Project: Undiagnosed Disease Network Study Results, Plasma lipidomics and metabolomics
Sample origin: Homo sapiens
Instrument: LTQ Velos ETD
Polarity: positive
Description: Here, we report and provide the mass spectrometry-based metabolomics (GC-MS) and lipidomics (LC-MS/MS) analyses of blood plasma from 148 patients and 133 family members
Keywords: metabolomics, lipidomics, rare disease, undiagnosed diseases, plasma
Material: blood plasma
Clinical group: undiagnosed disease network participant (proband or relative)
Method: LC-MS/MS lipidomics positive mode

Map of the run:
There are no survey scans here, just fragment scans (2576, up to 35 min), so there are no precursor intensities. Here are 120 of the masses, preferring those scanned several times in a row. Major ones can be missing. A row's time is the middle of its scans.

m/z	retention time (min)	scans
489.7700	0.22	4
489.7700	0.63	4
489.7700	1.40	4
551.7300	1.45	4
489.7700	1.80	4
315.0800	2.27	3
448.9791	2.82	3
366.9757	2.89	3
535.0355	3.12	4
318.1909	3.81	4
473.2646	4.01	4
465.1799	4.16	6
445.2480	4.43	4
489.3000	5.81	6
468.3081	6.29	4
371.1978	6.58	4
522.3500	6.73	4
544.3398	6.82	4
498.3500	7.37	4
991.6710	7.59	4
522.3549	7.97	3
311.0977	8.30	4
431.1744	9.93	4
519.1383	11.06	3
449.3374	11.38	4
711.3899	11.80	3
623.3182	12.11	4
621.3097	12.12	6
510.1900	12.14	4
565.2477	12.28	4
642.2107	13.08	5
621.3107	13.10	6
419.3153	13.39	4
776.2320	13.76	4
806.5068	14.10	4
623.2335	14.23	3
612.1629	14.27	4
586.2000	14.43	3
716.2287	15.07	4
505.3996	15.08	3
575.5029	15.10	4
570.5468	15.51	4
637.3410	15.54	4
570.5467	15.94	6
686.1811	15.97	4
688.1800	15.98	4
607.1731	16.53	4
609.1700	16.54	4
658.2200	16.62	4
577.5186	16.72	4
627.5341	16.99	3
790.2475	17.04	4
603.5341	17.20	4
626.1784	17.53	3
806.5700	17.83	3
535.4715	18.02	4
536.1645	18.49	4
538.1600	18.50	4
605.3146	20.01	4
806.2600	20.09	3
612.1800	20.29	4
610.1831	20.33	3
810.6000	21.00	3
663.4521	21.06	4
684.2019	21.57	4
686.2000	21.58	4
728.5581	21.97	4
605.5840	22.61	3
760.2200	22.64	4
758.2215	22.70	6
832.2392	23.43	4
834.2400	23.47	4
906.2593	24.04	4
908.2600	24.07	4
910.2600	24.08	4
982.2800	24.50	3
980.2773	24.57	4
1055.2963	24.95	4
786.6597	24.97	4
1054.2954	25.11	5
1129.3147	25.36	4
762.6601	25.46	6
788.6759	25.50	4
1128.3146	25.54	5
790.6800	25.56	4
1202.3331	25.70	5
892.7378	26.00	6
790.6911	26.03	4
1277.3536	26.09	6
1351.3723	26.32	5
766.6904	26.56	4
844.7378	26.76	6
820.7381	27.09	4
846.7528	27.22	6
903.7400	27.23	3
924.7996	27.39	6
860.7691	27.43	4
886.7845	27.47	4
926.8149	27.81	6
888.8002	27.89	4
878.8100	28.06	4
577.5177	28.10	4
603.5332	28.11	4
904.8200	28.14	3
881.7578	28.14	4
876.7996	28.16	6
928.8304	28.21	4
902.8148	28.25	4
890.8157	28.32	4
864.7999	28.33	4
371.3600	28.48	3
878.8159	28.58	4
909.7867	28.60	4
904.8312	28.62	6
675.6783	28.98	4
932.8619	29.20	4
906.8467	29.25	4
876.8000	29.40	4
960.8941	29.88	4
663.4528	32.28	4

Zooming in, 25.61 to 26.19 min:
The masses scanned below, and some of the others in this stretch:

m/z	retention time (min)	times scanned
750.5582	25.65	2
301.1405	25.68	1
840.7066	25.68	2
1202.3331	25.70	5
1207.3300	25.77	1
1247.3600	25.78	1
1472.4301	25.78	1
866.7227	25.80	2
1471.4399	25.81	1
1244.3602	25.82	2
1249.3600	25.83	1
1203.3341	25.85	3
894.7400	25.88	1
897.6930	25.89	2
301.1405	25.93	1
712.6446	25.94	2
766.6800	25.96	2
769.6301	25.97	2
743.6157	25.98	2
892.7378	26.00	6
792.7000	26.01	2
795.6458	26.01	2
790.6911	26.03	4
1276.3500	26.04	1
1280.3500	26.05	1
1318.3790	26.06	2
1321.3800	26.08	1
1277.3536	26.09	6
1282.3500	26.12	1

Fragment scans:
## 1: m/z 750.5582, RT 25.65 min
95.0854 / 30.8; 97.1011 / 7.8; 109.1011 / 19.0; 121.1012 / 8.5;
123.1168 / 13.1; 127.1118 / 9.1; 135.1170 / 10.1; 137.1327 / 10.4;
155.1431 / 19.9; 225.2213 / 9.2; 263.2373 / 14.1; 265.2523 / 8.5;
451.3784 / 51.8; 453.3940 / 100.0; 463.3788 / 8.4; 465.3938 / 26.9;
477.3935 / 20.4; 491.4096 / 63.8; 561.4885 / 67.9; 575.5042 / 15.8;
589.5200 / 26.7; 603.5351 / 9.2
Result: Small ions: 155.1431 C10H19O+, 137.1327 C10H17+, 123.1168 C9H15+, 109.1011 C8H13+, 95.0854 C7H11+.

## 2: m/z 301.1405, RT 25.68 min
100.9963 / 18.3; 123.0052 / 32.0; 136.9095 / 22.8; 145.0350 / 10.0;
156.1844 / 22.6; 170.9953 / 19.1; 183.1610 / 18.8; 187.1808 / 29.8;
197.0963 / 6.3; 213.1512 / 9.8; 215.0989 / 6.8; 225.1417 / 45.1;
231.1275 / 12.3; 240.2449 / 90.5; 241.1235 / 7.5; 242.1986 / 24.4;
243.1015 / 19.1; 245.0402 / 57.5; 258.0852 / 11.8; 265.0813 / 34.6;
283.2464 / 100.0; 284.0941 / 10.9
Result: Ion formula probably C16H22NaO4+. A better scan would help confirm this.

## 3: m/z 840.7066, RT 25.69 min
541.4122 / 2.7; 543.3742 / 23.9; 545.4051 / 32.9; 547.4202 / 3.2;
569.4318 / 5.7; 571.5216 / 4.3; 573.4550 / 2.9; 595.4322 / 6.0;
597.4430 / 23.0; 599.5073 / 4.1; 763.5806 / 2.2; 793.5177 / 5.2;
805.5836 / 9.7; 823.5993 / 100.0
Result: Ion formula probably C53H94NO6+. Some main peaks are unassigned, so the spectrum may be mixed.

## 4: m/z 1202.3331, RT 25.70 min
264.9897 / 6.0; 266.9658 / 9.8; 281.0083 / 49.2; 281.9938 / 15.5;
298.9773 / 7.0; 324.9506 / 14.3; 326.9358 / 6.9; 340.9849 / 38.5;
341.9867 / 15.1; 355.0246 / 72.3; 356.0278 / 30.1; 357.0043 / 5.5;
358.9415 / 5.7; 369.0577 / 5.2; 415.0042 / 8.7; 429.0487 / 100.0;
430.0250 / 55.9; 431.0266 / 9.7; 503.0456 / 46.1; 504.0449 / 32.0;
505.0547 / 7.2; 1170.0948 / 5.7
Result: Likely siloxane background ion. A better scan would help confirm this.

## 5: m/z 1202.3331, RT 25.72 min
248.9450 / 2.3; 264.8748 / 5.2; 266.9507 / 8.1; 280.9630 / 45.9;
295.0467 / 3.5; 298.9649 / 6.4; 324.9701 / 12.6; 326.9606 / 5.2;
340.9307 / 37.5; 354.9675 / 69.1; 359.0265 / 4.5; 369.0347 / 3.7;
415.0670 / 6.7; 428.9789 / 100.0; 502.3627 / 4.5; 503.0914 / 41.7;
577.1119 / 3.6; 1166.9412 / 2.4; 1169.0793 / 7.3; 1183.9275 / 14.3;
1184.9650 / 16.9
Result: Likely siloxane background ion. A better scan would help confirm this.

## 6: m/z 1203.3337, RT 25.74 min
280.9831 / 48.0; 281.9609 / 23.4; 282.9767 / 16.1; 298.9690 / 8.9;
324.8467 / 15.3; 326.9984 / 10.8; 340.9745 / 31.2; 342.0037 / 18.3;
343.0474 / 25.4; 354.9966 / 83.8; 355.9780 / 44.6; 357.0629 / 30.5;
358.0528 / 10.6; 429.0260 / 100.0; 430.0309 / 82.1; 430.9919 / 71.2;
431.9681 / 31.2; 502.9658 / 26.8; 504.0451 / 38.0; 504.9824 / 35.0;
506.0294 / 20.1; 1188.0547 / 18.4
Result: Likely siloxane background ion. A better scan would help confirm this.

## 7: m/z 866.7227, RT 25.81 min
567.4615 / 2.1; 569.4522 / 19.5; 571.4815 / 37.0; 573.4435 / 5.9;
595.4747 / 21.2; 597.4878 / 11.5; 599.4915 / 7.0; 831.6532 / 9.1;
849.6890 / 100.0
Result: Ion formula probably C55H96NO6+.

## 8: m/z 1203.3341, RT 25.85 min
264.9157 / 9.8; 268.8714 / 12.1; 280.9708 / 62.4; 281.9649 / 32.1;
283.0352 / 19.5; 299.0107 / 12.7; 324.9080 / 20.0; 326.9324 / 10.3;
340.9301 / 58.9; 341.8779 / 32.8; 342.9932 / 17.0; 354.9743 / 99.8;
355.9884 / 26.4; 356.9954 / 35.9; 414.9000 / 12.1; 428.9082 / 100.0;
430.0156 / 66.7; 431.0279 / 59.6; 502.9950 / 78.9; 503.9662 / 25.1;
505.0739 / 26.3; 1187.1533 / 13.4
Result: Likely siloxane background ion. A better scan would help confirm this.

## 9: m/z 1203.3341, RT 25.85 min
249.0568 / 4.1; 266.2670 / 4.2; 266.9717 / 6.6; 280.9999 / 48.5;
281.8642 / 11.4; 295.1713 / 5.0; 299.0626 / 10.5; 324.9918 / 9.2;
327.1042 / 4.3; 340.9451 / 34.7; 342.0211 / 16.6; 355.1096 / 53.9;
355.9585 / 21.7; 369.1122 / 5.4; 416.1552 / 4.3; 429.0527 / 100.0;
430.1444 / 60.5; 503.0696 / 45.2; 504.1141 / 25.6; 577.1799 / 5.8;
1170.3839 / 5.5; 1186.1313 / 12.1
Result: Likely siloxane background ion. A better scan would help confirm this.

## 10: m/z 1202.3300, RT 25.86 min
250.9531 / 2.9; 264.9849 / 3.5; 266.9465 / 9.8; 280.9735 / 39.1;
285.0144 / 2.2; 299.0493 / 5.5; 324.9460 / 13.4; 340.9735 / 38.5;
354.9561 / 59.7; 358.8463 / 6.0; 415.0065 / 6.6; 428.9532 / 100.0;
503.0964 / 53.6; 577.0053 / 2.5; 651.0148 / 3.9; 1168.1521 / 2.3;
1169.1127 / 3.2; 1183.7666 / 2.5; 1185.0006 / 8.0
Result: Likely siloxane background ion. A better scan would help confirm this.

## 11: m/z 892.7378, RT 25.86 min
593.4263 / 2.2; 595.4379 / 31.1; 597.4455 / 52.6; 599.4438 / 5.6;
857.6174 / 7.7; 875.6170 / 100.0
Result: Ion formula probably C57H98NO6+. Some main peaks are unassigned, so the spectrum may be mixed.

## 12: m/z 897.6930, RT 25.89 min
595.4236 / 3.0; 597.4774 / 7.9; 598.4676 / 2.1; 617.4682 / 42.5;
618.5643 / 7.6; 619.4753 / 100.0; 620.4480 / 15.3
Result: The ion is C57H94NaO6+. A better scan would help confirm this.

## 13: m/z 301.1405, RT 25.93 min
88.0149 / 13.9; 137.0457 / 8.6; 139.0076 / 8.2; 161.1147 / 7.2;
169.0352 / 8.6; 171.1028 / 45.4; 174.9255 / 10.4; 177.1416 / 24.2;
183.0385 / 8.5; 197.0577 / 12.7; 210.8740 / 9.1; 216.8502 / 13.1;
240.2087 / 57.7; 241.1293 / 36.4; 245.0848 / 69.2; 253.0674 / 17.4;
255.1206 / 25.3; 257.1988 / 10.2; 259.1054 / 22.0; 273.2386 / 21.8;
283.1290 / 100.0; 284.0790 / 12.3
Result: Ion formula probably C16H22NaO4+. A better scan would help confirm this.

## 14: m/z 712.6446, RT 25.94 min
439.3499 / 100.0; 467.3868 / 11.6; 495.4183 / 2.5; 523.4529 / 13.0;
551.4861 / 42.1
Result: The ion is C43H86NO6+. A better scan would help confirm this. Some main peaks are unassigned, so the spectrum may be mixed.

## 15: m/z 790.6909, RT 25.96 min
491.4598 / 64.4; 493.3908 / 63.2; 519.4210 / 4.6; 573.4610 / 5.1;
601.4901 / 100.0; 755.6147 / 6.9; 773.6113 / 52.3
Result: The ion is C49H92NO6+. Some main peaks are unassigned, so the spectrum may be mixed.

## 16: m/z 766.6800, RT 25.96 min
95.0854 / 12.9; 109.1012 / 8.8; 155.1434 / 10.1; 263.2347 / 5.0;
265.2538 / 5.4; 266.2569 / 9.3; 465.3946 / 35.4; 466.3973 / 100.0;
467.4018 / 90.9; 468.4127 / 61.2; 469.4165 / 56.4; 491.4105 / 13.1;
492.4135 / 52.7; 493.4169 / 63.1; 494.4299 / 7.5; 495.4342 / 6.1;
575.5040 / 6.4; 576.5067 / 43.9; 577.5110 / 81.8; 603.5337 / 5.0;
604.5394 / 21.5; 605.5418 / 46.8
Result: Small ions: 155.1434 C10H19O+, 109.1012 C8H13+, 95.0854 C7H11+.

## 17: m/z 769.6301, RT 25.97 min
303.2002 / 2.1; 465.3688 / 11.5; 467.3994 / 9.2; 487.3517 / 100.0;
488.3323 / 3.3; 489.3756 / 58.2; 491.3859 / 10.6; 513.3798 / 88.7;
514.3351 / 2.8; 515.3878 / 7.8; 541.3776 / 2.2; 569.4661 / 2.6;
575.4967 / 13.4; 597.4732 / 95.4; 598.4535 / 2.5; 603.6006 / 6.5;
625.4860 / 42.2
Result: Ion formula probably C47H86NaO6+. A better scan would help confirm this. Some main peaks are unassigned, so the spectrum may be mixed.

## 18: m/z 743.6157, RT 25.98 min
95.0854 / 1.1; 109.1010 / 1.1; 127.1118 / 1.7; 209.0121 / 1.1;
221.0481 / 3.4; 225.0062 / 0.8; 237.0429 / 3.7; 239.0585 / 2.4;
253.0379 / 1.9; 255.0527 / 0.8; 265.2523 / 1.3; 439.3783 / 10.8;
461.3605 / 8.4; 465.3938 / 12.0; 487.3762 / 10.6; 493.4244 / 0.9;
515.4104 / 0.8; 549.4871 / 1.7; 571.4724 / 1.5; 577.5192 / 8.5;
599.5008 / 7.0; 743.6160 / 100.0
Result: Fragments: 465.3938 C29H53O4+, 439.3783 C27H51O4+. Ion formula probably C45H84NaO6+.

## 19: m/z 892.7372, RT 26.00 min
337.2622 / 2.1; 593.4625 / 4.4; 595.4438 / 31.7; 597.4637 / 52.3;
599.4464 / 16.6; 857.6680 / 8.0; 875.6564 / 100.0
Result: Ion formula probably C57H98NO6+. Some main peaks are unassigned, so the spectrum may be mixed.

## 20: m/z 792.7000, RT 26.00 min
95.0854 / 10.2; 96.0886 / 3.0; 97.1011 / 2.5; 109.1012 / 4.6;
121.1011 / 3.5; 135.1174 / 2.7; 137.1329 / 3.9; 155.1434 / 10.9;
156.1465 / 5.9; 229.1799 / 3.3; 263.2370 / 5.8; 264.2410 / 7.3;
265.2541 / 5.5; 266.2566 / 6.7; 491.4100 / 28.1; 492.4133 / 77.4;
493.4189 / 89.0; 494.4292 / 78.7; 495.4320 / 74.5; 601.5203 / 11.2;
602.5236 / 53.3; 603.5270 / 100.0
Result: Small ions: 155.1434 C10H19O+, 95.0854 C7H11+.

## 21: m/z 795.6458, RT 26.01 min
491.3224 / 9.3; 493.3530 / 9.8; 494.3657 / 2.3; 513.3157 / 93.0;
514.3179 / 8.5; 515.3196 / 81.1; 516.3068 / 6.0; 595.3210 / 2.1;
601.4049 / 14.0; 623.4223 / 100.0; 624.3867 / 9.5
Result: Ion formula probably C49H88NaO6+. A better scan would help confirm this.

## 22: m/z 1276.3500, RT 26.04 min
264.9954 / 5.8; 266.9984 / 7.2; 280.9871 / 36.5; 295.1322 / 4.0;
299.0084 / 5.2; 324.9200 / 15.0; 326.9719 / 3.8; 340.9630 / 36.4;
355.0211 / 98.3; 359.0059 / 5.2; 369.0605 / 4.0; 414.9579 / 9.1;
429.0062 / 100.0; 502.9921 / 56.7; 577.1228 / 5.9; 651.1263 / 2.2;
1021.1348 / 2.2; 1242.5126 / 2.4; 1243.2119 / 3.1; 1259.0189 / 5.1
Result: Likely siloxane background ion. A better scan would help confirm this.

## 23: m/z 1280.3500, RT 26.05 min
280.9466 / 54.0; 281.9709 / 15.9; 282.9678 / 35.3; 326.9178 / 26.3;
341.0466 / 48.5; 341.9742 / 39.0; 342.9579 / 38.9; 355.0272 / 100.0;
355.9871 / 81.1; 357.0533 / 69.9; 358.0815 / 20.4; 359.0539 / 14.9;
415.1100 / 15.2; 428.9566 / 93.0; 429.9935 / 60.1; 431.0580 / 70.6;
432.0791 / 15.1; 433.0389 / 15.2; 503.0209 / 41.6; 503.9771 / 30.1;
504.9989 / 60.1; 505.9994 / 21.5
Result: Likely siloxane background ion. A better scan would help confirm this.

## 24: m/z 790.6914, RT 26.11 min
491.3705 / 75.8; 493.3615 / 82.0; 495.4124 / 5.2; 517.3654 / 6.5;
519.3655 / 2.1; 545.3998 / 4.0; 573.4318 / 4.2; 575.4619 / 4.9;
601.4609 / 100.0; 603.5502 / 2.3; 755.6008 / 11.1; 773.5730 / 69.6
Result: Ion formula probably C49H92NO6+. A better scan would help confirm this. Some main peaks are unassigned, so the spectrum may be mixed.

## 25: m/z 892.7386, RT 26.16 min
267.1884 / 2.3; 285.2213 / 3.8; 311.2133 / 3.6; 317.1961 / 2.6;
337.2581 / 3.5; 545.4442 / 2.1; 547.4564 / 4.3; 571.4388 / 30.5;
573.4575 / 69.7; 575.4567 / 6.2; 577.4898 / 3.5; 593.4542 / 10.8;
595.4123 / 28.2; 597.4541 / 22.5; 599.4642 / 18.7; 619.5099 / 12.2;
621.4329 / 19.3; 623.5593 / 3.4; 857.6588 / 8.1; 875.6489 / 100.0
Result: Ion formula probably C57H98NO6+.

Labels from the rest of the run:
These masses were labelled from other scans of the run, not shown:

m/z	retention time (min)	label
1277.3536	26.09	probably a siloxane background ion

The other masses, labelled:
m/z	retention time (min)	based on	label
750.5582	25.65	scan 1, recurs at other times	unknown (perhaps background, or a peak's tail)
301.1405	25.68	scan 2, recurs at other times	tentatively C16H22NaO4+ (perhaps background, or a peak's tail)
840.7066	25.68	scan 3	tentatively C53H94NO6+ (the spectrum may be mixed)
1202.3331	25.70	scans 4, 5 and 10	probably a siloxane background ion
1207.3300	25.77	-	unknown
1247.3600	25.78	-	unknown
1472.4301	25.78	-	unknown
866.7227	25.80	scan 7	tentatively C55H96NO6+
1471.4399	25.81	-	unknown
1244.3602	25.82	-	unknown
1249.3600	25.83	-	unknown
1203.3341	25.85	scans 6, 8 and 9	probably a siloxane background ion
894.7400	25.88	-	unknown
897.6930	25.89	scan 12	probably C57H94NaO6+
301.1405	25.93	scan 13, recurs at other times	tentatively C16H22NaO4+ (perhaps background, or a peak's tail)
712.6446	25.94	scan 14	probably C43H86NO6+ (the spectrum may be mixed)
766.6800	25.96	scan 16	unknown
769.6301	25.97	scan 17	tentatively C47H86NaO6+ (the spectrum may be mixed)
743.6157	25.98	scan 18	tentatively C45H84NaO6+
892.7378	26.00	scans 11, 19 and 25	tentatively C57H98NO6+ (the spectrum may be mixed)
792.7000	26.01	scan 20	unknown
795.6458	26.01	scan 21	tentatively C49H88NaO6+
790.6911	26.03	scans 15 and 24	probably C49H92NO6+ (the spectrum may be mixed)
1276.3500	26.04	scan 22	probably a siloxane background ion
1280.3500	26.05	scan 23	probably a siloxane background ion
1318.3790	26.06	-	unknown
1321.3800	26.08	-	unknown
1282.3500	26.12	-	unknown